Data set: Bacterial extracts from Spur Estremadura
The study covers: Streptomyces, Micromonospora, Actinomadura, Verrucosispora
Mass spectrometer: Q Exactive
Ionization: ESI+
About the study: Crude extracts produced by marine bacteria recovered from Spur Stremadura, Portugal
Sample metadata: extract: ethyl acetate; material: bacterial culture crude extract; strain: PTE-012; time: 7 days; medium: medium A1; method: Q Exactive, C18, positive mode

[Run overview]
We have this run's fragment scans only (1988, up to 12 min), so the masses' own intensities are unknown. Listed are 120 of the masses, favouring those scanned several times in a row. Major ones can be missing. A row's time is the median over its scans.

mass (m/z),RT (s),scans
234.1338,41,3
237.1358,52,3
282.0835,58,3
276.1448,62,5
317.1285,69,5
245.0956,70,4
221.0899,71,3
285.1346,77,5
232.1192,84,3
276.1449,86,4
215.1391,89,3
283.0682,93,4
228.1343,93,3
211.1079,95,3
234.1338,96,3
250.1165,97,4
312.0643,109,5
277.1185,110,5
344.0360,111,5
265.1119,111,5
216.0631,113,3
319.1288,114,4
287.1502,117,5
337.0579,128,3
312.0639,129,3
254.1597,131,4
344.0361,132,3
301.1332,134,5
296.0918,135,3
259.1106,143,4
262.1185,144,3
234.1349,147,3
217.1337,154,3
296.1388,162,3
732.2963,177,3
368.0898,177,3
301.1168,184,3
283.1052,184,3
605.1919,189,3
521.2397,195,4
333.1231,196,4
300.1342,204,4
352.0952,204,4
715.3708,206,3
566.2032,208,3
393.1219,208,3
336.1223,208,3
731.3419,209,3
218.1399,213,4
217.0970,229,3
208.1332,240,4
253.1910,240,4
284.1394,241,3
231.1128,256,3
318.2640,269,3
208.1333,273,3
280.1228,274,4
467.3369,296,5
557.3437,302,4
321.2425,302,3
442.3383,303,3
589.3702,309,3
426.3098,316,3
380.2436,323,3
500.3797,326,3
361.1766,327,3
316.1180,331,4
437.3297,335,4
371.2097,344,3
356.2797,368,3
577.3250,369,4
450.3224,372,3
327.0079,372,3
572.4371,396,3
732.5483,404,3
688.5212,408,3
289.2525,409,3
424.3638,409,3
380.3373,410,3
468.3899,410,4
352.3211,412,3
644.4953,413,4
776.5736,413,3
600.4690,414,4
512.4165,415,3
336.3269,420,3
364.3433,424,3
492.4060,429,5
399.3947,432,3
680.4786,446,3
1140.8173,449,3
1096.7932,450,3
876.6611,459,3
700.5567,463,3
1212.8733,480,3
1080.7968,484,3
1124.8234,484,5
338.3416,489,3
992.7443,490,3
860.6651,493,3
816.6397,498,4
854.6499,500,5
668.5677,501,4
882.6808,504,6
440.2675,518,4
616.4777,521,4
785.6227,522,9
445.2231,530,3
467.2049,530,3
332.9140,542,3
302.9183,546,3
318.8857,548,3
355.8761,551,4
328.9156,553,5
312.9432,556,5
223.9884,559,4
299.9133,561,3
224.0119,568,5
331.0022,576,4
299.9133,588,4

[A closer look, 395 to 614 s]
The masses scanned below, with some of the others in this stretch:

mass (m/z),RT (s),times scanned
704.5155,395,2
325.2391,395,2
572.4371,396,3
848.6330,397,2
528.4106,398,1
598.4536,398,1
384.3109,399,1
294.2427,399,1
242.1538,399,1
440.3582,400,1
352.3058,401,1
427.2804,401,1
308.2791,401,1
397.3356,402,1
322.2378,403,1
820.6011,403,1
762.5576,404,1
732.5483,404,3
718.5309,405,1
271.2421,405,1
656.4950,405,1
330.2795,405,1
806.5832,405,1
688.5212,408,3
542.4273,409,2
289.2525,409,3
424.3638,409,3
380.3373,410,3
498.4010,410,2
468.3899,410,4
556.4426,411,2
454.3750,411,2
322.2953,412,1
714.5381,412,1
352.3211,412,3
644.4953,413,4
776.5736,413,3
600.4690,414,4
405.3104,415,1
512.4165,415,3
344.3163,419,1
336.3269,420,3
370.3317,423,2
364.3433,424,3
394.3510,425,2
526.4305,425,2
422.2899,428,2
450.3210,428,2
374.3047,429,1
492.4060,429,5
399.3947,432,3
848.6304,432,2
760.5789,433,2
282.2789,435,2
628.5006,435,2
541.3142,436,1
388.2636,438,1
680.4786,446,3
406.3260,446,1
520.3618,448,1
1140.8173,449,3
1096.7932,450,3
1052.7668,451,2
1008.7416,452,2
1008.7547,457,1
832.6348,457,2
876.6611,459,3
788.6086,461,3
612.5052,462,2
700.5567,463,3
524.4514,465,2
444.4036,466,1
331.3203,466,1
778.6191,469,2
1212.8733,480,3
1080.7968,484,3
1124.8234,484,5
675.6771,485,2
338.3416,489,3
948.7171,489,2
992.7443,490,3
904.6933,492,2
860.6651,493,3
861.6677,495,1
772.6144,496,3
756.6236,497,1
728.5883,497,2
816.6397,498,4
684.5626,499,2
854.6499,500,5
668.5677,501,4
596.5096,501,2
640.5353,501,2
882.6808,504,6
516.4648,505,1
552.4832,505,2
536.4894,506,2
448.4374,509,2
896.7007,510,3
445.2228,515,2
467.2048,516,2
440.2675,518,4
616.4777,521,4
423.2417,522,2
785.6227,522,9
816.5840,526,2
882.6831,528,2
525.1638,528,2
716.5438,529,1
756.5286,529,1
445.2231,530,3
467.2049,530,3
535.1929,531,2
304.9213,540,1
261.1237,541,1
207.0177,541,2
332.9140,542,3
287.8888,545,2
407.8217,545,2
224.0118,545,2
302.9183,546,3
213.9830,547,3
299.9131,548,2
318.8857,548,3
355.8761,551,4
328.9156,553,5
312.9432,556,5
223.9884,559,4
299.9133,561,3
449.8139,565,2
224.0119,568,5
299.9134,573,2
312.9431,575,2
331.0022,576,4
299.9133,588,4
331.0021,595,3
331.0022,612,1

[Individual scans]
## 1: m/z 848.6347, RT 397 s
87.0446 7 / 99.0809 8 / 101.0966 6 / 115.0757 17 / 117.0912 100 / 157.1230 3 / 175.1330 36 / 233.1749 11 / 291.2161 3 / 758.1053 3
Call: Likely CC(O)COC(C)COC(C)COC(C)COC(C)COC(C)COC(C)COC(C)COC(C)COC(C)COC(C)COC(C)COC(C)COC(C)CO (C42H86O15, [M+NH4]+). Confidence 0.78.
Chance of each structure for C42H86O15 [M+NH4]+:
CC(O)COC(C)COC(C)COC(C)COC(C)COC(C)COC(C)COC(C)COC(C)COC(C)COC(C)COC(C)COC(C)COC(C)CO (78%)
not listed (22%)
Peak formulas, by exact mass:
m/z 87.0446 C4H7O2+
m/z 99.0809 C6H11O+
m/z 101.0966 C6H13O+
m/z 115.0757 C6H11O2+
m/z 117.0912 C6H13O2+
m/z 175.1330 C9H19O3+
m/z 233.1749 C12H25O4+

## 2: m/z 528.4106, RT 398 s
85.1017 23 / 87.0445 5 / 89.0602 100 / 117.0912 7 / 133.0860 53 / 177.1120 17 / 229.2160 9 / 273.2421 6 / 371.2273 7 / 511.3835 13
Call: Tentatively CCCCCCCCCCOCCOCCOCCOCCOCCOCCOCCOCCO or a related isomer (C26H54O9, [M+NH4]+). Confidence 0.70.
Peak formulas, by exact mass:
m/z 85.1017 C6H13+
m/z 87.0445 C4H7O2+
m/z 89.0602 C4H9O2+
m/z 117.0912 C6H13O2+
m/z 133.0860 C6H13O3+
m/z 177.1120 C8H17O4+
m/z 229.2160 C14H29O2+
m/z 273.2421 C16H33O3+
m/z 371.2273 C16H35O9+ (C10H23N lost)
m/z 511.3835 C26H55O9+ (NH3 lost)

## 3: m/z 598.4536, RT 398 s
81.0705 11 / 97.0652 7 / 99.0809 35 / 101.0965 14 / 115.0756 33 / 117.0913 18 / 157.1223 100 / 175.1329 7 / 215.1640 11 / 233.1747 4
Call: Likely formula C30H60O10 ([M+NH4]+, ion C30H64NO10+). Confidence 0.91.
Chance of each structure for C30H60O10 [M+NH4]+:
C=CCOCC(C)OCC(C)OCC(C)OCC(C)OCC(C)OCC(C)OCC(C)OCC(C)OCC(C)O (in silico) (16%)
C=CCOC(C)COC(C)COC(C)COC(C)COC(C)COC(C)COC(C)COC(C)COC(C)CO (in silico) (4%)
1,5,9,13,17,21,25,29,33,37-decaoxacyclotetracontane, C1COCCCOCCCOCCCOCCCOCCCOCCCOCCCOCCCOCCCOC1 (3%)
not listed (77%)
Peak formulas, by exact mass:
m/z 81.0705 C6H9+
m/z 97.0652 C6H9O+
m/z 99.0809 C6H11O+
m/z 101.0965 C6H13O+
m/z 115.0756 C6H11O2+
m/z 117.0913 C6H13O2+
m/z 157.1223 C9H17O2+
m/z 175.1329 C9H19O3+
m/z 215.1640 C12H23O3+
m/z 233.1747 C12H25O4+

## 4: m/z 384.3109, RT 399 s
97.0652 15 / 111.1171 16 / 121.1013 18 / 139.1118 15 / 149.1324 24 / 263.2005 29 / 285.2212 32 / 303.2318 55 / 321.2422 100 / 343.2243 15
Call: Likely formula C22H38O4 ([M+NH4]+, ion C22H42NO4+). Confidence 0.89.
Peak formulas, by exact mass:
m/z 97.0652 C6H9O+
m/z 111.1171 C8H15+
m/z 121.1013 C9H13+
m/z 139.1118 C9H15O+
m/z 149.1324 C11H17+
m/z 285.2212 C20H29O+
m/z 303.2318 C20H31O2+
m/z 321.2422 C20H33O3+

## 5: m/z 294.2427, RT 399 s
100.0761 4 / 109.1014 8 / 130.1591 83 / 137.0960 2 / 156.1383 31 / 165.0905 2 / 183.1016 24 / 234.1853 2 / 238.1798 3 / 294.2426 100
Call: Likely formula C18H31NO2 ([M+H]+, ion C18H32NO2+). Confidence 0.96.
Chance of each structure for C18H31NO2 [M+H]+:
CCCCN(CCCC)C(=O)C12CCC(CC1=O)C2(C)C (in silico) (12%)
not listed (88%)
Peak formulas, by exact mass:
m/z 100.0761 C5H10NO+ (C13H22O lost)
m/z 109.1014 C8H13+ (C10H19NO2 lost)
m/z 130.1591 C8H20N+ (C10H12O2 lost)
m/z 156.1383 C9H18NO+ (C9H14O lost)
m/z 294.2426 C18H32NO2+ precursor

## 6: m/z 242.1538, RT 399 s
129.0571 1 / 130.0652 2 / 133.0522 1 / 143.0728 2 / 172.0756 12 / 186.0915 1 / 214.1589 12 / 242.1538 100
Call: Ion formula C16H20NO+; adduct and structure open. Confidence 0.98.
Peak formulas, by exact mass:
m/z 130.0652 C9H8N+ (C7H12O lost)
m/z 143.0728 C10H9N+•
m/z 172.0756 C11H10NO+ (C5H10 lost)
m/z 186.0915 C12H12NO+ (C4H8 lost)
m/z 214.1589 C15H20N+ (CO lost)
m/z 242.1538 C16H20NO+ precursor

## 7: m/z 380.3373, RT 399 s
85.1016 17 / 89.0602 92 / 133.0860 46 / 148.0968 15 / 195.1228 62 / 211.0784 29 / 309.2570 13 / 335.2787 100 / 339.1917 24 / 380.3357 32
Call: Tentatively 3,6,9,12-Tetraoxatetracosan-1-ol, CCCCCCCCCCCCOCCOCCOCCOCCO or a related isomer (C20H42O5, [M+NH4]+). This scan alone may not settle the call. Confidence 0.55.
Peak formulas, by exact mass:
m/z 85.1016 C6H13+
m/z 195.1228 C8H19O5+ (C12H27N lost)
m/z 335.2787 C18H39O5+ (C2H7N lost)
m/z 380.3357 C20H46NO5+ precursor

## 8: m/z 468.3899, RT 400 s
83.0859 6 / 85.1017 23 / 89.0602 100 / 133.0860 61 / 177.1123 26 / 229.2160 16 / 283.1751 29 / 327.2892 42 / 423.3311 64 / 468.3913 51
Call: Tentatively Hexaethylene glycol monododecyl ether, CCCCCCCCCCCCOCCOCCOCCOCCOCCOCCO or a related isomer (C24H50O7, [M+NH4]+). Confidence 0.50.
Chance of each structure for C24H50O7 [M+NH4]+:
Hexaethylene glycol monododecyl ether, CCCCCCCCCCCCOCCOCCOCCOCCOCCOCCO (35%)
CCCCCCCCCCOCCOCCOCCOCCOCCOCCOCC (15%)
not listed (50%)
Peak formulas, by exact mass:
m/z 83.0859 C6H11+
m/z 85.1017 C6H13+
m/z 229.2160 C14H29O2+
m/z 283.1751 C12H27O7+ (C12H27N lost)
m/z 423.3311 C22H47O7+ (C2H7N lost)
m/z 468.3913 C24H54NO7+ precursor

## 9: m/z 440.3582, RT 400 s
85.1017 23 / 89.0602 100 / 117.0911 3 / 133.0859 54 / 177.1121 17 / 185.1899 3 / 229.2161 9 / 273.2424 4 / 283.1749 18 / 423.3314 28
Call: Likely formula C22H46O7 ([M+NH4]+, ion C22H50NO7+). Confidence 1.00. Class: Organooxygen compounds.
Chance of each structure for C22H46O7 [M+NH4]+:
CCCCCCCCCCOCCOCCOCCOCCOCCOCCO (45%)
CC(C)CCCCCCCOCCOCCOCCOCCOCCOCCO (6%)
not listed (49%)
Peak formulas, by exact mass:
m/z 85.1017 C6H13+
m/z 89.0602 C4H9O2+
m/z 133.0859 C6H13O3+
m/z 177.1121 C8H17O4+
m/z 229.2161 C14H29O2+
m/z 283.1749 C12H27O7+ (C10H23N lost)
m/z 423.3314 C22H47O7+ (NH3 lost)

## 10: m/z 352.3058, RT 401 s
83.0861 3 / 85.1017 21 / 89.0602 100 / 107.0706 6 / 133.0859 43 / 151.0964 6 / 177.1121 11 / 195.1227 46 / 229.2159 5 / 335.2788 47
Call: Likely formula C18H38O5 ([M+NH4]+, ion C18H42NO5+). Confidence 0.99.
Chance of each structure for C18H38O5 [M+NH4]+:
2-[2-[2-(2-decoxyethoxy)ethoxy]ethoxy]ethanol, CCCCCCCCCCOCCOCCOCCOCCO (37%)
2-[2-[2-[2-(8-methylnonoxy)ethoxy]ethoxy]ethoxy]ethanol, CC(C)CCCCCCCOCCOCCOCCOCCO (5%)
not listed (58%)
Peak formulas, by exact mass:
m/z 85.1017 C6H13+
m/z 107.0706 C4H11O3+
m/z 151.0964 C6H15O4+
m/z 195.1227 C8H19O5+ (C10H23N lost)
m/z 335.2788 C18H39O5+ (NH3 lost)

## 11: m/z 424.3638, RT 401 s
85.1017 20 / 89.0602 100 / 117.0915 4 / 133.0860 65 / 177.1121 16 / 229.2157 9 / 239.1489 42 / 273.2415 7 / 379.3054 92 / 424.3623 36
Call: Tentatively Laureth-5, CCCCCCCCCCCCOCCOCCOCCOCCOCCO or a related isomer (C22H46O6, [M+NH4]+). Confidence 0.69.
Peak formulas, by exact mass:
m/z 85.1017 C6H13+
m/z 117.0915 C6H13O2+
m/z 229.2157 C14H29O2+
m/z 239.1489 C10H23O6+ (C12H27N lost)
m/z 379.3054 C20H43O6+ (C2H7N lost)
m/z 424.3623 C22H50NO6+ precursor

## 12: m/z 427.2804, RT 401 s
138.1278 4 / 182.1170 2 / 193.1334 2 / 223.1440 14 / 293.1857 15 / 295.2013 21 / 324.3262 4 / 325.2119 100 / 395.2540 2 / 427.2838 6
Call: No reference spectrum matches. Candidate ion formulas, none certain: C22H39N2O6+, score 0.59. The first would be C22H38N2O6 as [M+H]+. If C22H39N2O6+: fragment formulas: 325.2119 C17H29N2O4+, 295.2013 C16H27N2O3+, 293.1857 C16H25N2O3+, 223.1440 C12H19N2O2+, 138.1278 C9H16N+.

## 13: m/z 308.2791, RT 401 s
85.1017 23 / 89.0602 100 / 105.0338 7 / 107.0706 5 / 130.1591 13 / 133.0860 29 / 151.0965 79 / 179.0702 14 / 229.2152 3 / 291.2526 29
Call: Tentatively 2-[2-(2-decoxyethoxy)ethoxy]ethanol, CCCCCCCCCCOCCOCCOCCO or a related isomer (C16H34O4, [M+NH4]+). Confidence 0.55. Class: Organooxygen compounds.
Peak formulas, by exact mass:
m/z 85.1017 C6H13+
m/z 107.0706 C4H11O3+
m/z 151.0965 C6H15O4+ (C10H23N lost)
m/z 291.2526 C16H35O4+ (NH3 lost)

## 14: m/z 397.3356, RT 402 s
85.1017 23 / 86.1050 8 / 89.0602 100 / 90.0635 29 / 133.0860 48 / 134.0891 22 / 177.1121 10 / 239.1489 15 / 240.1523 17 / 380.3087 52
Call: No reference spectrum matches. No confident formula. Mass differences fit NH3 to 380.3087. Low-mass fragments fit 89.0602 C4H9O2+, 85.1017 C6H13+. Often a marker: 89.0602 (polyethylene glycol unit); isomers are possible.

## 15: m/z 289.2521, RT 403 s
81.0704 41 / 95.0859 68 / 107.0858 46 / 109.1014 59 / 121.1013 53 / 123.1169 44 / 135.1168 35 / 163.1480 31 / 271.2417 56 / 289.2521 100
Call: Ion formula C20H33O+; adduct and structure open. Confidence 1.00.
Peak formulas, by exact mass:
m/z 81.0704 C6H9+
m/z 95.0859 C7H11+ (C13H22O lost)
m/z 107.0858 C8H11+ (C12H22O lost)
m/z 109.1014 C8H13+ (C12H20O lost)
m/z 121.1013 C9H13+ (C11H20O lost)
m/z 123.1169 C9H15+ (C11H18O lost)
m/z 135.1168 C10H15+ (C10H18O lost)
m/z 163.1480 C12H19+ (C8H14O lost)
m/z 271.2417 C20H31+ (H2O lost)
m/z 289.2521 C20H33O+ precursor

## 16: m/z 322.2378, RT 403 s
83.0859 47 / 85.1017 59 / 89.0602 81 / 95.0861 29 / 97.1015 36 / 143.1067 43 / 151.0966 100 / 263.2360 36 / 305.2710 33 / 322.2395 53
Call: Best ion formula, uncertain: C19H32NO3+. Confidence 0.79.
Peak formulas, by exact mass:
m/z 83.0859 C6H11+
m/z 85.1017 C6H13+
m/z 95.0861 C7H11+
m/z 97.1015 C7H13+
m/z 143.1067 C8H15O2+ (C11H17NO lost)
m/z 263.2360 C18H31O+ (CHNO2 lost)
m/z 322.2395 C19H32NO3+ precursor

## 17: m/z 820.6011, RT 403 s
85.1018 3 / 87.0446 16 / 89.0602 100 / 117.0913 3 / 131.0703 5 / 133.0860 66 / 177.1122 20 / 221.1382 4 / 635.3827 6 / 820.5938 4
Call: Likely formula C40H82O15 ([M+NH4]+, ion C40H86NO15+). This scan alone may not settle the call. Confidence 0.79.
Chance of each structure for C40H82O15 [M+NH4]+:
CCCCCCCCCCCCOCCOCCOCCOCCOCCOCCOCCOCCOCCOCCOCCOCCOCCOCCO (39%)
not listed (61%)
Peak formulas, by exact mass:
m/z 87.0446 C4H7O2+
m/z 89.0602 C4H9O2+
m/z 131.0703 C6H11O3+
m/z 133.0860 C6H13O3+
m/z 177.1122 C8H17O4+
m/z 635.3827 C28H59O15+ (C12H27N lost)
m/z 820.5938 C40H86NO15+ precursor

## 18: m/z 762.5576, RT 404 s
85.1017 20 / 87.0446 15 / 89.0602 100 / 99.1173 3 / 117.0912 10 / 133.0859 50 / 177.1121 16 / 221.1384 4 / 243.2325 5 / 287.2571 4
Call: Best ion formula, uncertain: C37H80NO14+. Confidence 0.60.
Chance of each structure for C37H76O14 [M+NH4]+:
CCCCCCCCCCOCC(C)OCCOCCOCCOCCOCCOCCOCCOCCOCCOCCOCCOCCO (in silico) (12%)
CCCCCCCCCCCOCCOCCOCCOCCOCCOCCOCCOCCOCCOCCOCCOCCOCCO (3%)
not listed (85%)
Peak formulas, by exact mass:
m/z 85.1017 C6H13+
m/z 87.0446 C4H7O2+
m/z 89.0602 C4H9O2+
m/z 117.0912 C6H13O2+
m/z 133.0859 C6H13O3+
m/z 177.1121 C8H17O4+
m/z 243.2325 C15H31O2+

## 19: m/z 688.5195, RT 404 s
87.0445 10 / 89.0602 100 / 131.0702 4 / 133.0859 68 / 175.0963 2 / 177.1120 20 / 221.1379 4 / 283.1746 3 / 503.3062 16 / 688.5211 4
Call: Likely formula C34H70O12 ([M+NH4]+, ion C34H74NO12+). Confidence 0.89. Class: Organooxygen compounds.
Chance of each structure for C34H70O12 [M+NH4]+:
CCCCCCCCCCCCOCCOCCOCCOCCOCCOCCOCCOCCOCCOCCOCCO (36%)
CCCCCCCCCCC(C)OCCOCCOCCOCCOCCOCCOCCOCCOCCOCCOCCO (in silico) (4%)
not listed (60%)
Peak formulas, by exact mass:
m/z 87.0445 C4H7O2+
m/z 89.0602 C4H9O2+
m/z 133.0859 C6H13O3+
m/z 177.1120 C8H17O4+
m/z 221.1379 C10H21O5+
m/z 503.3062 C22H47O12+ (C12H27N lost)
m/z 688.5211 C34H74NO12+ precursor

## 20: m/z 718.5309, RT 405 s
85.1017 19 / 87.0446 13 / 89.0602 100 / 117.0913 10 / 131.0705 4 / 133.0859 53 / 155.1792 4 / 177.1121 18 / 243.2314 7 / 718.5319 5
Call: Likely formula C35H72O13 ([M+NH4]+, ion C35H76NO13+). Confidence 0.97.
Chance of each structure for C35H72O13 [M+NH4]+:
CCCCCCCCCCCOCCOCCOCCOCCOCCOCCOCCOCCOCCOCCOCCOCCO (48%)
not listed (52%)
Peak formulas, by exact mass:
m/z 85.1017 C6H13+
m/z 87.0446 C4H7O2+
m/z 89.0602 C4H9O2+
m/z 117.0913 C6H13O2+
m/z 133.0859 C6H13O3+
m/z 177.1121 C8H17O4+
m/z 243.2314 C15H31O2+
m/z 718.5319 C35H76NO13+ precursor

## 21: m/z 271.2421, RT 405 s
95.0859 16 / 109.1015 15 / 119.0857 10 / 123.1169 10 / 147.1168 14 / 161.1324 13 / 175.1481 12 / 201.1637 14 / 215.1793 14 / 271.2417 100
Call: Ion formula C20H31+; adduct and structure open. Confidence 1.00.
Peak formulas, by exact mass:
m/z 95.0859 C7H11+ (C13H20 lost)
m/z 109.1015 C8H13+ (C12H18 lost)
m/z 119.0857 C9H11+ (C11H20 lost)
m/z 123.1169 C9H15+ (C11H16 lost)
m/z 147.1168 C11H15+ (C9H16 lost)
m/z 161.1324 C12H17+ (C8H14 lost)
m/z 175.1481 C13H19+ (C7H12 lost)
m/z 201.1637 C15H21+ (C5H10 lost)
m/z 215.1793 C16H23+ (C4H8 lost)
m/z 271.2417 C20H31+ precursor

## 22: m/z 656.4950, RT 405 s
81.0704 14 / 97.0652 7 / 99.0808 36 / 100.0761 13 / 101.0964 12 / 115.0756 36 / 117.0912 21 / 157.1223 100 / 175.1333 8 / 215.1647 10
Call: Likely formula C33H66O11 ([M+NH4]+, ion C33H70NO11+). Confidence 0.87.
Chance of each structure for C33H66O11 [M+NH4]+:
C=CCOCC(C)OCC(C)OCC(C)OCC(C)OCC(C)OCC(C)OCC(C)OCC(C)OCC(C)OCC(C)O (in silico) (15%)
C=CCOC(C)COC(C)COC(C)COC(C)COC(C)COC(C)COC(C)COC(C)COC(C)COC(C)CO (in silico) (5%)
not listed (80%)
Peak formulas, by exact mass:
m/z 81.0704 C6H9+
m/z 97.0652 C6H9O+
m/z 99.0808 C6H11O+
m/z 101.0964 C6H13O+
m/z 115.0756 C6H11O2+
m/z 117.0912 C6H13O2+
m/z 157.1223 C9H17O2+
m/z 175.1333 C9H19O3+
m/z 215.1647 C12H23O3+

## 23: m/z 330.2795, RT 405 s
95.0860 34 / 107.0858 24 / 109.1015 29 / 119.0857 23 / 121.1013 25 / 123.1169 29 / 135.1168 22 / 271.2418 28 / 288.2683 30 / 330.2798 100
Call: Ion formula C22H36NO+; adduct and structure open. Confidence 0.97.
Peak formulas, by exact mass:
m/z 95.0860 C7H11+
m/z 107.0858 C8H11+
m/z 109.1015 C8H13+
m/z 119.0857 C9H11+
m/z 121.1013 C9H13+
m/z 123.1169 C9H15+
m/z 135.1168 C10H15+ (C12H21NO lost)
m/z 271.2418 C20H31+ (C2H5NO lost)
m/z 288.2683 C20H34N+ (C2H2O lost)
m/z 330.2798 C22H36NO+ precursor

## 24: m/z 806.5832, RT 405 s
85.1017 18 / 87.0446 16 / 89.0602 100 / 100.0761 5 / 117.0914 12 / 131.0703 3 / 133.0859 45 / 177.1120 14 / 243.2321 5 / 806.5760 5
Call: Likely formula C39H80O15 ([M+NH4]+, ion C39H84NO15+). Confidence 0.71.
Peak formulas, by exact mass:
m/z 85.1017 C6H13+
m/z 87.0446 C4H7O2+
m/z 89.0602 C4H9O2+
m/z 117.0914 C6H13O2+
m/z 133.0859 C6H13O3+
m/z 177.1120 C8H17O4+
m/z 243.2321 C15H31O2+
m/z 806.5760 C39H84NO15+ precursor

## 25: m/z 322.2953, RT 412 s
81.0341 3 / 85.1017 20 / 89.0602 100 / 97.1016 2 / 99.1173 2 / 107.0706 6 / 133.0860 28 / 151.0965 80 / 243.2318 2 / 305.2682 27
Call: Tentatively 2-[2-(2-undecoxyethoxy)ethoxy]ethanol, CCCCCCCCCCCOCCOCCOCCO or a related isomer (C17H36O4, [M+NH4]+). Confidence 0.69.
Peak formulas, by exact mass:
m/z 85.1017 C6H13+
m/z 107.0706 C4H11O3+
m/z 151.0965 C6H15O4+ (C11H25N lost)
m/z 305.2682 C17H37O4+ (NH3 lost)

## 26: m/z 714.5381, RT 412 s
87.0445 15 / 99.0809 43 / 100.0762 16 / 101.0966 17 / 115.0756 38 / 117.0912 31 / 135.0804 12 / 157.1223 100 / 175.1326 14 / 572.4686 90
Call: Best ion formula, uncertain: C36H76NO12+. Confidence 0.69.
Chance of each structure for C36H72O12 [M+NH4]+:
C=CCOCC(C)OCC(C)OCC(C)OCC(C)OCC(C)OCC(C)OCC(C)OCC(C)OCC(C)OCC(C)OCC(C)O (in silico) (17%)
not listed (83%)
Peak formulas, by exact mass:
m/z 87.0445 C4H7O2+
m/z 99.0809 C6H11O+
m/z 101.0966 C6H13O+
m/z 115.0756 C6H11O2+
m/z 117.0912 C6H13O2+
m/z 135.0804 C9H11O+
m/z 157.1223 C9H17O2+
m/z 175.1326 C9H19O3+

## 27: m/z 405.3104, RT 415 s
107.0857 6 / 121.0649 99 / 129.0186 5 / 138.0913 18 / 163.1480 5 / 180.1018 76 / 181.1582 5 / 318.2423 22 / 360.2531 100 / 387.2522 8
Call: Best ion formula, uncertain: C24H41N2O3+. Confidence 0.63.
Peak formulas, by exact mass:
m/z 107.0857 C8H11+
m/z 121.0649 C8H9O+
m/z 138.0913 C8H12NO+
m/z 163.1480 C12H19+
m/z 180.1018 C10H14NO2+
m/z 181.1582 C12H21O+
m/z 318.2423 C20H32NO2+ (C4H9NO lost)
m/z 360.2531 C22H34NO3+ (C2H7N lost)

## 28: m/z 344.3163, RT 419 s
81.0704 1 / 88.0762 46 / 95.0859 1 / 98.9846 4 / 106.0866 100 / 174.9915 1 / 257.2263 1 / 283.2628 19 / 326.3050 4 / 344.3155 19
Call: Likely N,N-bis(2-hydroxyethyl)hexadecanamide, CCCCCCCCCCCCCCCC(=O)N(CCO)CCO or a close isomer (C20H41NO3, [M+H]+). Confidence 0.78.
Peak formulas, by exact mass:
m/z 88.0762 C4H10NO+
m/z 106.0866 C4H12NO2+
m/z 283.2628 C18H35O2+ (C2H7NO lost)
m/z 344.3155 C20H42NO3+ precursor

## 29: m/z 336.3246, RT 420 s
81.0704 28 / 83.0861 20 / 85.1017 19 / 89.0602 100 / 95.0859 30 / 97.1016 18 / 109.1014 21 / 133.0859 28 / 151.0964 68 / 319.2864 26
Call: Best ion formula, uncertain: C22H42NO+. This scan alone may not settle the call.

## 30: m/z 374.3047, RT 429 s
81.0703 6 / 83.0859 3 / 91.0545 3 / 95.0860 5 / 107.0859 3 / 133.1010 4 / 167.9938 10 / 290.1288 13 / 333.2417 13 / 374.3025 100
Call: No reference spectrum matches. No confident formula. Low-mass fragments fit 133.1010 C10H13+, 107.0859 C8H11+, 95.0860 C7H11+, 91.0545 C7H7+, 83.0859 C6H11+, 81.0703 C6H9+. Often a marker: 91.0545 (benzyl or tropylium); isomers are possible.

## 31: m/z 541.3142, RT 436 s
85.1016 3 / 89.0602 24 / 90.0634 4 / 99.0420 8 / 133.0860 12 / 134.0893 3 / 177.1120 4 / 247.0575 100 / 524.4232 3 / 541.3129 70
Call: Best ion formula, uncertain: C30H46NaO7+. Confidence 0.67.
Peak formulas, by exact mass:
m/z 99.0420 C3H8NaO2+
m/z 247.0575 C11H12NaO5+
m/z 541.3129 C30H46NaO7+ precursor

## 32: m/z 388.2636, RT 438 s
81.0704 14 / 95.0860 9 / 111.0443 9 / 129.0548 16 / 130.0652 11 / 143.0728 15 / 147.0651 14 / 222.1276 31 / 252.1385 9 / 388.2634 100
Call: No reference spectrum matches. Candidate ion formulas, none certain: C19H38N3O3S+, score 0.17. Low-mass fragments fit 130.0652 C9H8N+, 111.0443 C6H7O2+, 95.0860 C7H11+, 81.0704 C6H9+. Often a marker: 130.0652 (indole methylene); isomers are possible.

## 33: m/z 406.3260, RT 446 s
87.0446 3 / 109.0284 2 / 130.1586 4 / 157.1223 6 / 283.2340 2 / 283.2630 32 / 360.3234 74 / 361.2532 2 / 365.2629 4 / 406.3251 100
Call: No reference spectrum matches. Candidate ion formulas, none certain: C20H44N3O5+, score 0.53. The first would be C20H43N3O5 as [M+H]+. If C20H44N3O5+: fragments: 360.3234 C19H42N3O3+, 283.2630 C18H35O2+, 157.1223 C9H17O2+, 130.1586 C8H20N+.

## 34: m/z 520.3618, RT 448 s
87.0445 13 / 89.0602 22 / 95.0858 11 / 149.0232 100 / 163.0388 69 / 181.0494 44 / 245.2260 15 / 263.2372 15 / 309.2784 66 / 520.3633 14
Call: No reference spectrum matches. Candidate ion formulas, none certain: C30H50NO6+, score 0.49. Low-mass fragments fit 95.0858 C7H11+, 89.0602 C4H9O2+, 87.0445 C4H7O2+. Often a marker: 89.0602 (polyethylene glycol unit); isomers are possible.

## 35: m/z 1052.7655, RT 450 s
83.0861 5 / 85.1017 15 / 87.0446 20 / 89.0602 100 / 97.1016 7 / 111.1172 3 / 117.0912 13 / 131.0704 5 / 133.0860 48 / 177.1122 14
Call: Tentatively CCCCCCCCCCCCCCCCOCCOCCOCCOCCOCCOCCOCCOCCOCCOCCOCCOCCOCCOCCOCCOCCOCCOCCO or a related isomer (C52H106O19, [M+NH4]+). Confidence 0.68.
Peak formulas, by exact mass:
m/z 83.0861 C6H11+
m/z 85.1017 C6H13+
m/z 87.0446 C4H7O2+
m/z 89.0602 C4H9O2+
m/z 97.1016 C7H13+
m/z 117.0912 C6H13O2+
m/z 131.0704 C6H11O3+
m/z 133.0860 C6H13O3+
m/z 177.1122 C8H17O4+

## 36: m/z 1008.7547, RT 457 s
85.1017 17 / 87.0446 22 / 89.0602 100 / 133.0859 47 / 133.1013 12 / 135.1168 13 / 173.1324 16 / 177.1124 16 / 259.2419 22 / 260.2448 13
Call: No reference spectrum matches. No confident formula. Low-mass fragments fit 173.1324 C13H17+, 135.1168 C10H15+, 133.1013 C10H13+, 89.0602 C4H9O2+, 87.0446 C4H7O2+, 85.1017 C6H13+. Often a marker: 89.0602 (polyethylene glycol unit); isomers are possible.

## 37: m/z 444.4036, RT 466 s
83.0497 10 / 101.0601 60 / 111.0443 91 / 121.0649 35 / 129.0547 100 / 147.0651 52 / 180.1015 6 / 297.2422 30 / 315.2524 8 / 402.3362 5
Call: Tentatively Dioctyl sebacate, CCCCCCCCOC(=O)CCCCCCCCC(=O)OCCCCCCCC or a related isomer (C26H50O4, [M+NH4]+). Confidence 0.51.
Peak formulas, by exact mass:
m/z 83.0497 C5H7O+
m/z 101.0601 C5H9O2+
m/z 111.0443 C6H7O2+
m/z 121.0649 C8H9O+
m/z 129.0547 C6H9O3+
m/z 147.0651 C6H11O4+
m/z 315.2524 C18H35O4+ (C8H19N lost)

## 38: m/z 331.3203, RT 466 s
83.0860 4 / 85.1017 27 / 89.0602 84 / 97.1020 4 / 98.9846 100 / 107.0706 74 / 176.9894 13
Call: Likely formula C20H42O3 ([M+H]+, ion C20H43O3+). Confidence 0.97.
Chance of each structure for C20H42O3 [M+H]+:
2-(2-hexadecoxyethoxy)ethanol, CCCCCCCCCCCCCCCCOCCOCCO (46%)
1-O-hexadecyl-2-O-methyl-glycerol, CCCCCCCCCCCCCCCCOCC(CO)OC (6%)
not listed (48%)
Peak formulas, by exact mass:
m/z 83.0860 C6H11+
m/z 85.1017 C6H13+
m/z 107.0706 C4H11O3+

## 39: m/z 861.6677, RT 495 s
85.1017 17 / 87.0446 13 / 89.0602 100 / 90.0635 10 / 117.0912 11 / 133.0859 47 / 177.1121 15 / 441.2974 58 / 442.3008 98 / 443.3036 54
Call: Best ion formula, uncertain: C44H94NO14+. What was isolated is the M+1 isotope of that ion. Confidence 0.76.

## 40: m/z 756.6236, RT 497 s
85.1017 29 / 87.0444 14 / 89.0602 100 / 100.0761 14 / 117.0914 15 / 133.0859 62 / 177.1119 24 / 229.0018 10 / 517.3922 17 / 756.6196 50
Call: Likely formula C40H82O11 ([M+NH4]+, ion C40H86NO11+). Confidence 0.71.
Peak formulas, by exact mass:
m/z 85.1017 C6H13+
m/z 87.0444 C4H7O2+
m/z 117.0914 C6H13O2+
m/z 756.6196 C40H86NO11+ precursor

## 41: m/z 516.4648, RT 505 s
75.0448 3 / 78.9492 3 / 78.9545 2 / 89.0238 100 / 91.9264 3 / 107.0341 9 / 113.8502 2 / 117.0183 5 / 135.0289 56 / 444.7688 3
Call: Best ion formula, uncertain: C30H62NO5+. This scan alone may not settle the call. Confidence 0.77.
Chance of each structure for C30H58O5 [M+NH4]+:
tridecyl 2-(2-oxo-2-tridecoxyethoxy)acetate, CCCCCCCCCCCCCOC(=O)COCC(=O)OCCCCCCCCCCCCC (10%)
ditridecyl 2-hydroxybutanedioate, CCCCCCCCCCCCCOC(=O)CC(O)C(=O)OCCCCCCCCCCCCC (4%)
not listed (86%)
Peak formulas, by exact mass:
m/z 89.0238 C3H5O3+
m/z 107.0341 C3H7O4+
m/z 117.0183 C4H5O4+
m/z 135.0289 C4H7O5+

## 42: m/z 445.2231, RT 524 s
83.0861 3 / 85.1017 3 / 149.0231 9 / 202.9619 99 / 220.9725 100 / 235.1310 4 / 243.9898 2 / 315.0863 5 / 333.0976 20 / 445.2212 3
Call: Likely Docusate, CCCCC(CC)COC(=O)CC(C(=O)OCC(CC)CCCC)S(=O)(=O)O (C20H38O7S, [M+Na]+). Confidence 0.89. Class: Fatty Acyls.
Chance of each structure for C20H38O7S [M+Na]+:
Docusate, CCCCC(CC)COC(=O)CC(C(=O)OCC(CC)CCCC)S(=O)(=O)O (89%)
not listed (11%)
Peak formulas, by exact mass:
m/z 149.0231 C8H5O3+
m/z 202.9619 C4H4NaO6S+
m/z 220.9725 C4H6NaO7S+
m/z 235.1310 C12H20NaO3+
m/z 315.0863 C12H20NaO6S+ (C8H18O lost)
m/z 333.0976 C12H22NaO7S+ (C8H16 lost)
m/z 445.2212 C20H38NaO7S+ precursor

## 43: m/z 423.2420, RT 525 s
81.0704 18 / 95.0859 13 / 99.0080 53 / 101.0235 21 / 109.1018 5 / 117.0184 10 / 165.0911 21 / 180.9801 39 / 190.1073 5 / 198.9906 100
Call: Tentatively Docusate, CCCCC(CC)COC(=O)CC(C(=O)OCC(CC)CCCC)S(=O)(=O)O or a related isomer (C20H38O7S, [M+H]+). Confidence 0.53.
Chance of each structure for C20H38O7S [M+H]+:
Docusate, CCCCC(CC)COC(=O)CC(C(=O)OCC(CC)CCCC)S(=O)(=O)O (27%)
1,4-di(octan-3-yloxy)-1,4-dioxobutane-2-sulfonic acid, CCCCCC(CC)OC(=O)CC(C(=O)OC(CC)CCCCC)S(=O)(=O)O (4%)
CC(C)CCCC(C)OC(=O)CC(C(=O)OC(C)CCCC(C)C)S(=O)(=O)O (4%)
1,4-dioctoxy-1,4-dioxobutane-2-sulfonic acid, CCCCCCCCOC(=O)CC(C(=O)OCCCCCCCC)S(=O)(=O)O (4%)
1,4-dioxo-1,4-bis(2-propylpentoxy)butane-2-sulfonic acid, CCCC(CCC)COC(=O)CC(C(=O)OCC(CCC)CCC)S(=O)(=O)O (3%)
not listed (58%)
Peak formulas, by exact mass:
m/z 81.0704 C6H9+
m/z 95.0859 C7H11+
m/z 99.0080 C4H3O3+
m/z 101.0235 C4H5O3+
m/z 109.1018 C8H13+
m/z 117.0184 C4H5O4+
m/z 165.0911 C10H13O2+
m/z 180.9801 C4H5O6S+
m/z 198.9906 C4H7O7S+

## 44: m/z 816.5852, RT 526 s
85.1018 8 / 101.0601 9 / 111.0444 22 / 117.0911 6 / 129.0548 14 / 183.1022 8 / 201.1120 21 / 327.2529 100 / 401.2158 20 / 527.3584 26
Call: Likely formula C44H78O12 ([M+NH4]+, ion C44H82NO12+). Confidence 0.83.
Peak formulas, by exact mass:
m/z 85.1018 C6H13+
m/z 101.0601 C5H9O2+
m/z 111.0444 C6H7O2+
m/z 117.0911 C6H13O2+
m/z 129.0548 C6H9O3+
m/z 183.1022 C10H15O3+
m/z 201.1120 C10H17O4+
m/z 327.2529 C19H35O4+
m/z 401.2158 C20H33O8+
m/z 527.3584 C29H51O8+

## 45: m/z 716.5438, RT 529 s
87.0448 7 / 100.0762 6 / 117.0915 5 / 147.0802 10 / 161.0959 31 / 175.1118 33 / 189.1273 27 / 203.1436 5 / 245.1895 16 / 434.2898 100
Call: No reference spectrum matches. Candidate ion formulas, none certain: C43H74NO7+, score 0.44. Low-mass fragments fit 100.0762 C5H10NO+, 87.0448 C4H7O2+.

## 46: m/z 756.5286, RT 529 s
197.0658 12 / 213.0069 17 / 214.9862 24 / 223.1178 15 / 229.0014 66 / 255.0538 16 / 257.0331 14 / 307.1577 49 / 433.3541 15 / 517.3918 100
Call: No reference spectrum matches. No confident formula.

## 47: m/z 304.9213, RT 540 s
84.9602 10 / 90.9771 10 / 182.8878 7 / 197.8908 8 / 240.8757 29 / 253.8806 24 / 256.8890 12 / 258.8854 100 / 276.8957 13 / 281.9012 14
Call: Likely inorganic or metal-containing ion. Confidence 0.80.

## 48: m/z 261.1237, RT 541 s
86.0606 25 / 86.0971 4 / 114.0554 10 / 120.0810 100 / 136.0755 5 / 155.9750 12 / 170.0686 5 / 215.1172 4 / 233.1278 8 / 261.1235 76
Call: Tentatively cyclo(Phe-4-Hyp), O=C1C(Cc2ccccc2)N=C(O)C2CC(O)CN12 or a related isomer (C14H16N2O3, [M+H]+). Confidence 0.59. Class: Carboxylic acids and derivatives.
Chance of each structure for C14H16N2O3 [M+H]+:
cyclo(Phe-4-Hyp), O=C1C(Cc2ccccc2)N=C(O)C2CC(O)CN12 (35%)
cyclo(-L-Phe-D-6-Hyp), O=C1C(Cc2ccccc2)N=C(O)C2(O)CCCN12 (10%)
not listed (55%)
Peak formulas, by exact mass:
m/z 86.0606 C4H8NO+ (C10H9NO2 lost)
m/z 114.0554 C5H8NO2+ (C9H9NO lost)
m/z 120.0810 C8H10N+ (C6H7NO3 lost)
m/z 136.0755 C8H10NO+ (C6H7NO2 lost)
m/z 233.1278 C13H17N2O2+ (CO lost)
m/z 261.1235 C14H17N2O3+ precursor

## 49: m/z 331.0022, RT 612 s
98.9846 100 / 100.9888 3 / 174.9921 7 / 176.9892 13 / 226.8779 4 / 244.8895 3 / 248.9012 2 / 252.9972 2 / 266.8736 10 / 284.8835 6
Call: Likely inorganic or metal-containing ion. Confidence 0.80.

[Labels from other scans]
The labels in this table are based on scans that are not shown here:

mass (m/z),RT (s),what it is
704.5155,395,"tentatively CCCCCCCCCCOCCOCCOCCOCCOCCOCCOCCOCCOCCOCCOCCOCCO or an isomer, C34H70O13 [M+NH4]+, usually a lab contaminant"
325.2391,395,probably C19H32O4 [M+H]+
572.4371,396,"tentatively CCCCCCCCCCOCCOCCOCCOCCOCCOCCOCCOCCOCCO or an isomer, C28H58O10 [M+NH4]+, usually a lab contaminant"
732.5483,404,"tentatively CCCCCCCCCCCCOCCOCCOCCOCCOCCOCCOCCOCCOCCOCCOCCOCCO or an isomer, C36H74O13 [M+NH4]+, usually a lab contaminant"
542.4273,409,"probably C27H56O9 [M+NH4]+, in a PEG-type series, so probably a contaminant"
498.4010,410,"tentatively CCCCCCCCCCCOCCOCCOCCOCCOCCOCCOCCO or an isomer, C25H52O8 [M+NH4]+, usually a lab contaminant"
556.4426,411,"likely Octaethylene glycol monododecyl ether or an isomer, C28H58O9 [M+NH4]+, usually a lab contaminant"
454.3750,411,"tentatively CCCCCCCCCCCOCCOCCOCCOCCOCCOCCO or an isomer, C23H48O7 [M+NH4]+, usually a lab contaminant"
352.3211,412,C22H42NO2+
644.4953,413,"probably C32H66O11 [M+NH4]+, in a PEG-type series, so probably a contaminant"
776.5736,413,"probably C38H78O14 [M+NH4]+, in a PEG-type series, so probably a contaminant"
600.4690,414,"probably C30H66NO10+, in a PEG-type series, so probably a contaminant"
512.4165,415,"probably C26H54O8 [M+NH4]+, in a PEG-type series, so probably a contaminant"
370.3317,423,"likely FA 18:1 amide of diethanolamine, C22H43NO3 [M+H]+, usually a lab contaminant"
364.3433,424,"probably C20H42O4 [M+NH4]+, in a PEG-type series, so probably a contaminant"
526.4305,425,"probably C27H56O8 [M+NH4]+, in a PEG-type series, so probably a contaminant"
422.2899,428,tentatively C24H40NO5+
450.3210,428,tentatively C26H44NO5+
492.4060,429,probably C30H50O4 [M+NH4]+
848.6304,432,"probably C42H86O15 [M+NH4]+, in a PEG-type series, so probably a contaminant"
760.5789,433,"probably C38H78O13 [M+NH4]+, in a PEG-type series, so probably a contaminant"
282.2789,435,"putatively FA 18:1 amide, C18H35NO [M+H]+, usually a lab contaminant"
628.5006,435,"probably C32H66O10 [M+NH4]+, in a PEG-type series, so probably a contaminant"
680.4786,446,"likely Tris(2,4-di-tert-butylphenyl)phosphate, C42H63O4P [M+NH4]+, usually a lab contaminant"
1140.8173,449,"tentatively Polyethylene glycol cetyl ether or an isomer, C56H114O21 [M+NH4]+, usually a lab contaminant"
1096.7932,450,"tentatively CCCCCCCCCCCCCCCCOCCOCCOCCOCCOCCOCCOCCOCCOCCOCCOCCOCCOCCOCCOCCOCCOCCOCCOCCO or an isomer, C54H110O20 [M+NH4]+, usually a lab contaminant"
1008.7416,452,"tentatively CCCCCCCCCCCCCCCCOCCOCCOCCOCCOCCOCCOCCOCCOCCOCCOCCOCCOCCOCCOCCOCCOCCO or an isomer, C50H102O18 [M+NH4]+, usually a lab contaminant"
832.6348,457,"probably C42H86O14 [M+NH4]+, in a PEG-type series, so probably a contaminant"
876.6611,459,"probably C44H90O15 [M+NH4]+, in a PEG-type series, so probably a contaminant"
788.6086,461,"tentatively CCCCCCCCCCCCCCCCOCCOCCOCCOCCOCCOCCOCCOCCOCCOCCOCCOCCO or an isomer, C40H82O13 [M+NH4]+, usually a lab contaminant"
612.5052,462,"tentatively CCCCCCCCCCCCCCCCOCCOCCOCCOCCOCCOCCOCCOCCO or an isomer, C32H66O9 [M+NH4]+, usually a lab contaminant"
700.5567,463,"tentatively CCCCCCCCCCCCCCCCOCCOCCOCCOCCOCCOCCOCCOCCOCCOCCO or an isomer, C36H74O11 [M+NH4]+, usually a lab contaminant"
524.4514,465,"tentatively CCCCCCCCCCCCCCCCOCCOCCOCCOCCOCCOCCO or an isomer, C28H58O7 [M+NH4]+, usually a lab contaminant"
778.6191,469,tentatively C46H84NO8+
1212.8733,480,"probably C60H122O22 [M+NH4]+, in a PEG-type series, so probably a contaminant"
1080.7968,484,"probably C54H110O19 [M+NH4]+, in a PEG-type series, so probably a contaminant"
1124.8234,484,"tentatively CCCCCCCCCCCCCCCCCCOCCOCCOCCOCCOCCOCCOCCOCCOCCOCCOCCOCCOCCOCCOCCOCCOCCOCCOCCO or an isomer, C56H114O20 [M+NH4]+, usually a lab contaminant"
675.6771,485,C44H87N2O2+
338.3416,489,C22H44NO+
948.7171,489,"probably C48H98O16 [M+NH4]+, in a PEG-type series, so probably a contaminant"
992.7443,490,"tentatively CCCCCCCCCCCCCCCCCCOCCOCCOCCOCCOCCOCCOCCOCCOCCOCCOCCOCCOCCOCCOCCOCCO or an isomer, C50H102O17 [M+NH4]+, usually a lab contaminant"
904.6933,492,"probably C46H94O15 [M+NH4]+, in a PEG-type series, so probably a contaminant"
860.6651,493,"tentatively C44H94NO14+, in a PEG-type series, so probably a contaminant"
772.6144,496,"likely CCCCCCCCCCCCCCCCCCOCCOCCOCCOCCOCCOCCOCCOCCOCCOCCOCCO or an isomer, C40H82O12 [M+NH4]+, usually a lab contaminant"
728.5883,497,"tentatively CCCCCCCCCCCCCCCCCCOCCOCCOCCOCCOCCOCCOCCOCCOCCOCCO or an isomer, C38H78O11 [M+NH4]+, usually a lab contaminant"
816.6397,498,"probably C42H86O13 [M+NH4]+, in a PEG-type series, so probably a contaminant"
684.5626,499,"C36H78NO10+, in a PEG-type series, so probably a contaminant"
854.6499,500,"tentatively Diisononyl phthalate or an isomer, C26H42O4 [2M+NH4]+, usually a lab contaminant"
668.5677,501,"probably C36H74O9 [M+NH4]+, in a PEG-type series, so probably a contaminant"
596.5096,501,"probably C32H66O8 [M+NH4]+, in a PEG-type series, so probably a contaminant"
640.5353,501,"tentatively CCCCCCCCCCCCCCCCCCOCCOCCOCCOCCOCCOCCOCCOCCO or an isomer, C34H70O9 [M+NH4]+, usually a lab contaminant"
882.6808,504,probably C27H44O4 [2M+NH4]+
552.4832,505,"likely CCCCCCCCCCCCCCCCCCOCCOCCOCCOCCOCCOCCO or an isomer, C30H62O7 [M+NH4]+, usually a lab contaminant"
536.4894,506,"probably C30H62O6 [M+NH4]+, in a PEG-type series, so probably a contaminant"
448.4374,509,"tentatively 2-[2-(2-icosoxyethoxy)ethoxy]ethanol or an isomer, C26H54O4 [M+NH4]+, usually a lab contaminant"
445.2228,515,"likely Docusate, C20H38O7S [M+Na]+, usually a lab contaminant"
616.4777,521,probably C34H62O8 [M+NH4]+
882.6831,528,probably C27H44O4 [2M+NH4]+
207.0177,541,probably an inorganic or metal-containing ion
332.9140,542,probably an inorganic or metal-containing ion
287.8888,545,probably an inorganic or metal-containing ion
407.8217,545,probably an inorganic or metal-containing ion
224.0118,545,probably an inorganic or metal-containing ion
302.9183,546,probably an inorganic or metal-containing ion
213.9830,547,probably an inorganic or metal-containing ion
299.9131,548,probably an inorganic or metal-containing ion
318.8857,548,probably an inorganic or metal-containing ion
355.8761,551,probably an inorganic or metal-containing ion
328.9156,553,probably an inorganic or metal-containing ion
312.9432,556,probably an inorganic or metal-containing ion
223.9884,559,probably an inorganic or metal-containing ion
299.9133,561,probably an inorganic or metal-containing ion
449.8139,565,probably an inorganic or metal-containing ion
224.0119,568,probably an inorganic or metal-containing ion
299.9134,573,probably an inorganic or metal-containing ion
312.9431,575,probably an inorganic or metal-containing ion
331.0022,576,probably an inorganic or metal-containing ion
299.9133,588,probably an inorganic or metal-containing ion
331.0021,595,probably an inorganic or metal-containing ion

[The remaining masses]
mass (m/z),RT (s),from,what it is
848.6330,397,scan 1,"likely CC(O)COC(C)COC(C)COC(C)COC(C)COC(C)COC(C)COC(C)COC(C)COC(C)COC(C)COC(C)COC(C)COC(C)CO, C42H86O15 [M+NH4]+, usually a lab contaminant"
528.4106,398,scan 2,"tentatively CCCCCCCCCCOCCOCCOCCOCCOCCOCCOCCOCCO or an isomer, C26H54O9 [M+NH4]+, usually a lab contaminant"
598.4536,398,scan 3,probably C30H60O10 [M+NH4]+
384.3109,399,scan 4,probably C22H38O4 [M+NH4]+
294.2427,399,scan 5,probably C18H31NO2 [M+H]+
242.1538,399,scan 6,C16H20NO+
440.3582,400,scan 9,"probably C22H46O7 [M+NH4]+, in a PEG-type series, so probably a contaminant"
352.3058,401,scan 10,probably C18H38O5 [M+NH4]+
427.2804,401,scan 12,unknown
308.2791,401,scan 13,"tentatively 2-[2-(2-decoxyethoxy)ethoxy]ethanol or an isomer, C16H34O4 [M+NH4]+, usually a lab contaminant"
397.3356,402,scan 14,unknown
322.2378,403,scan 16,tentatively C19H32NO3+
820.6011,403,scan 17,"probably C40H82O15 [M+NH4]+, in a PEG-type series, so probably a contaminant"
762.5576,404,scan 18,tentatively C37H80NO14+
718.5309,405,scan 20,probably C35H72O13 [M+NH4]+
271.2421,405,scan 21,C20H31+
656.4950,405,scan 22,probably C33H66O11 [M+NH4]+
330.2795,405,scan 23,C22H36NO+
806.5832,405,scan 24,probably C39H80O15 [M+NH4]+
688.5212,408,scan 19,"probably C34H70O12 [M+NH4]+, in a PEG-type series, so probably a contaminant"
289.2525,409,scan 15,C20H33O+
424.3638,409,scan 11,"tentatively Laureth-5 or an isomer, C22H46O6 [M+NH4]+, usually a lab contaminant"
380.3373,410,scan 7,"tentatively 3,6,9,12-Tetraoxatetracosan-1-ol or an isomer, C20H42O5 [M+NH4]+, usually a lab contaminant"
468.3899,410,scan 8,"tentatively Hexaethylene glycol monododecyl ether or an isomer, C24H50O7 [M+NH4]+, usually a lab contaminant"
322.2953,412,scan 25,"tentatively 2-[2-(2-undecoxyethoxy)ethoxy]ethanol or an isomer, C17H36O4 [M+NH4]+, usually a lab contaminant"
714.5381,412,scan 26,tentatively C36H76NO12+
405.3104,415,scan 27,tentatively C24H41N2O3+
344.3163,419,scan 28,"likely N,N-bis(2-hydroxyethyl)hexadecanamide or an isomer, C20H41NO3 [M+H]+, usually a lab contaminant"
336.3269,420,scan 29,tentatively C22H42NO+
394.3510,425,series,"probably a PEG-type polymer or detergent, in a series with steps of C2H4O"
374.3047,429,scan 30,unknown
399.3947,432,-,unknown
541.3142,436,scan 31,tentatively C30H46NaO7+
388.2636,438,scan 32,unknown
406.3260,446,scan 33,unknown
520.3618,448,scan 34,unknown
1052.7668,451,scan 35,"tentatively CCCCCCCCCCCCCCCCOCCOCCOCCOCCOCCOCCOCCOCCOCCOCCOCCOCCOCCOCCOCCOCCOCCOCCO or an isomer, C52H106O19 [M+NH4]+, usually a lab contaminant"
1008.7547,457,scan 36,unknown
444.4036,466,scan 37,"tentatively Dioctyl sebacate or an isomer, C26H50O4 [M+NH4]+, usually a lab contaminant"
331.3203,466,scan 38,probably C20H42O3 [M+H]+
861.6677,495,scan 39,perhaps an isotope peak of C44H94NO14+
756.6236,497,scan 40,"probably C40H82O11 [M+NH4]+, in a PEG-type series, so probably a contaminant"
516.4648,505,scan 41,tentatively C30H62NO5+
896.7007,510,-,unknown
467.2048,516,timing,"probably [M+2Na-H]+ of the molecule that gives 445.2228 (likely Docusate), usually a lab contaminant"
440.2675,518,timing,"probably [M+NH4]+ of the molecule that gives 445.2228 (likely Docusate), usually a lab contaminant"
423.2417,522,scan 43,"tentatively Docusate or an isomer, C20H38O7S [M+H]+, usually a lab contaminant"
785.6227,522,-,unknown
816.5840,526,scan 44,probably C44H78O12 [M+NH4]+
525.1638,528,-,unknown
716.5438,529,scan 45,unknown
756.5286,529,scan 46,unknown
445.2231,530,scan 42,"likely Docusate, C20H38O7S [M+Na]+, usually a lab contaminant"
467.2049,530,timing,"probably [M+2Na-H]+ of the molecule that gives 445.2231 (likely Docusate), usually a lab contaminant"
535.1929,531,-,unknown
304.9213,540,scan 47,probably an inorganic or metal-containing ion
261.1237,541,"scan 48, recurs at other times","tentatively cyclo(Phe-4-Hyp) or an isomer, C14H16N2O3 [M+H]+ (perhaps background, or a peak's tail)"
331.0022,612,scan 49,probably an inorganic or metal-containing ion

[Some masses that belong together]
- At 515 s, 3 masses probably come from one molecule, likely Docusate (C20H38O7S), usually a lab contaminant: 445.2228 [M+Na]+, 440.2675 [M+NH4]+ and 467.2048 [M+2Na-H]+.
- At 530 s, 2 masses probably come from one molecule, likely Docusate (C20H38O7S), usually a lab contaminant: 445.2231 [M+Na]+ and 467.2049 [M+2Na-H]+.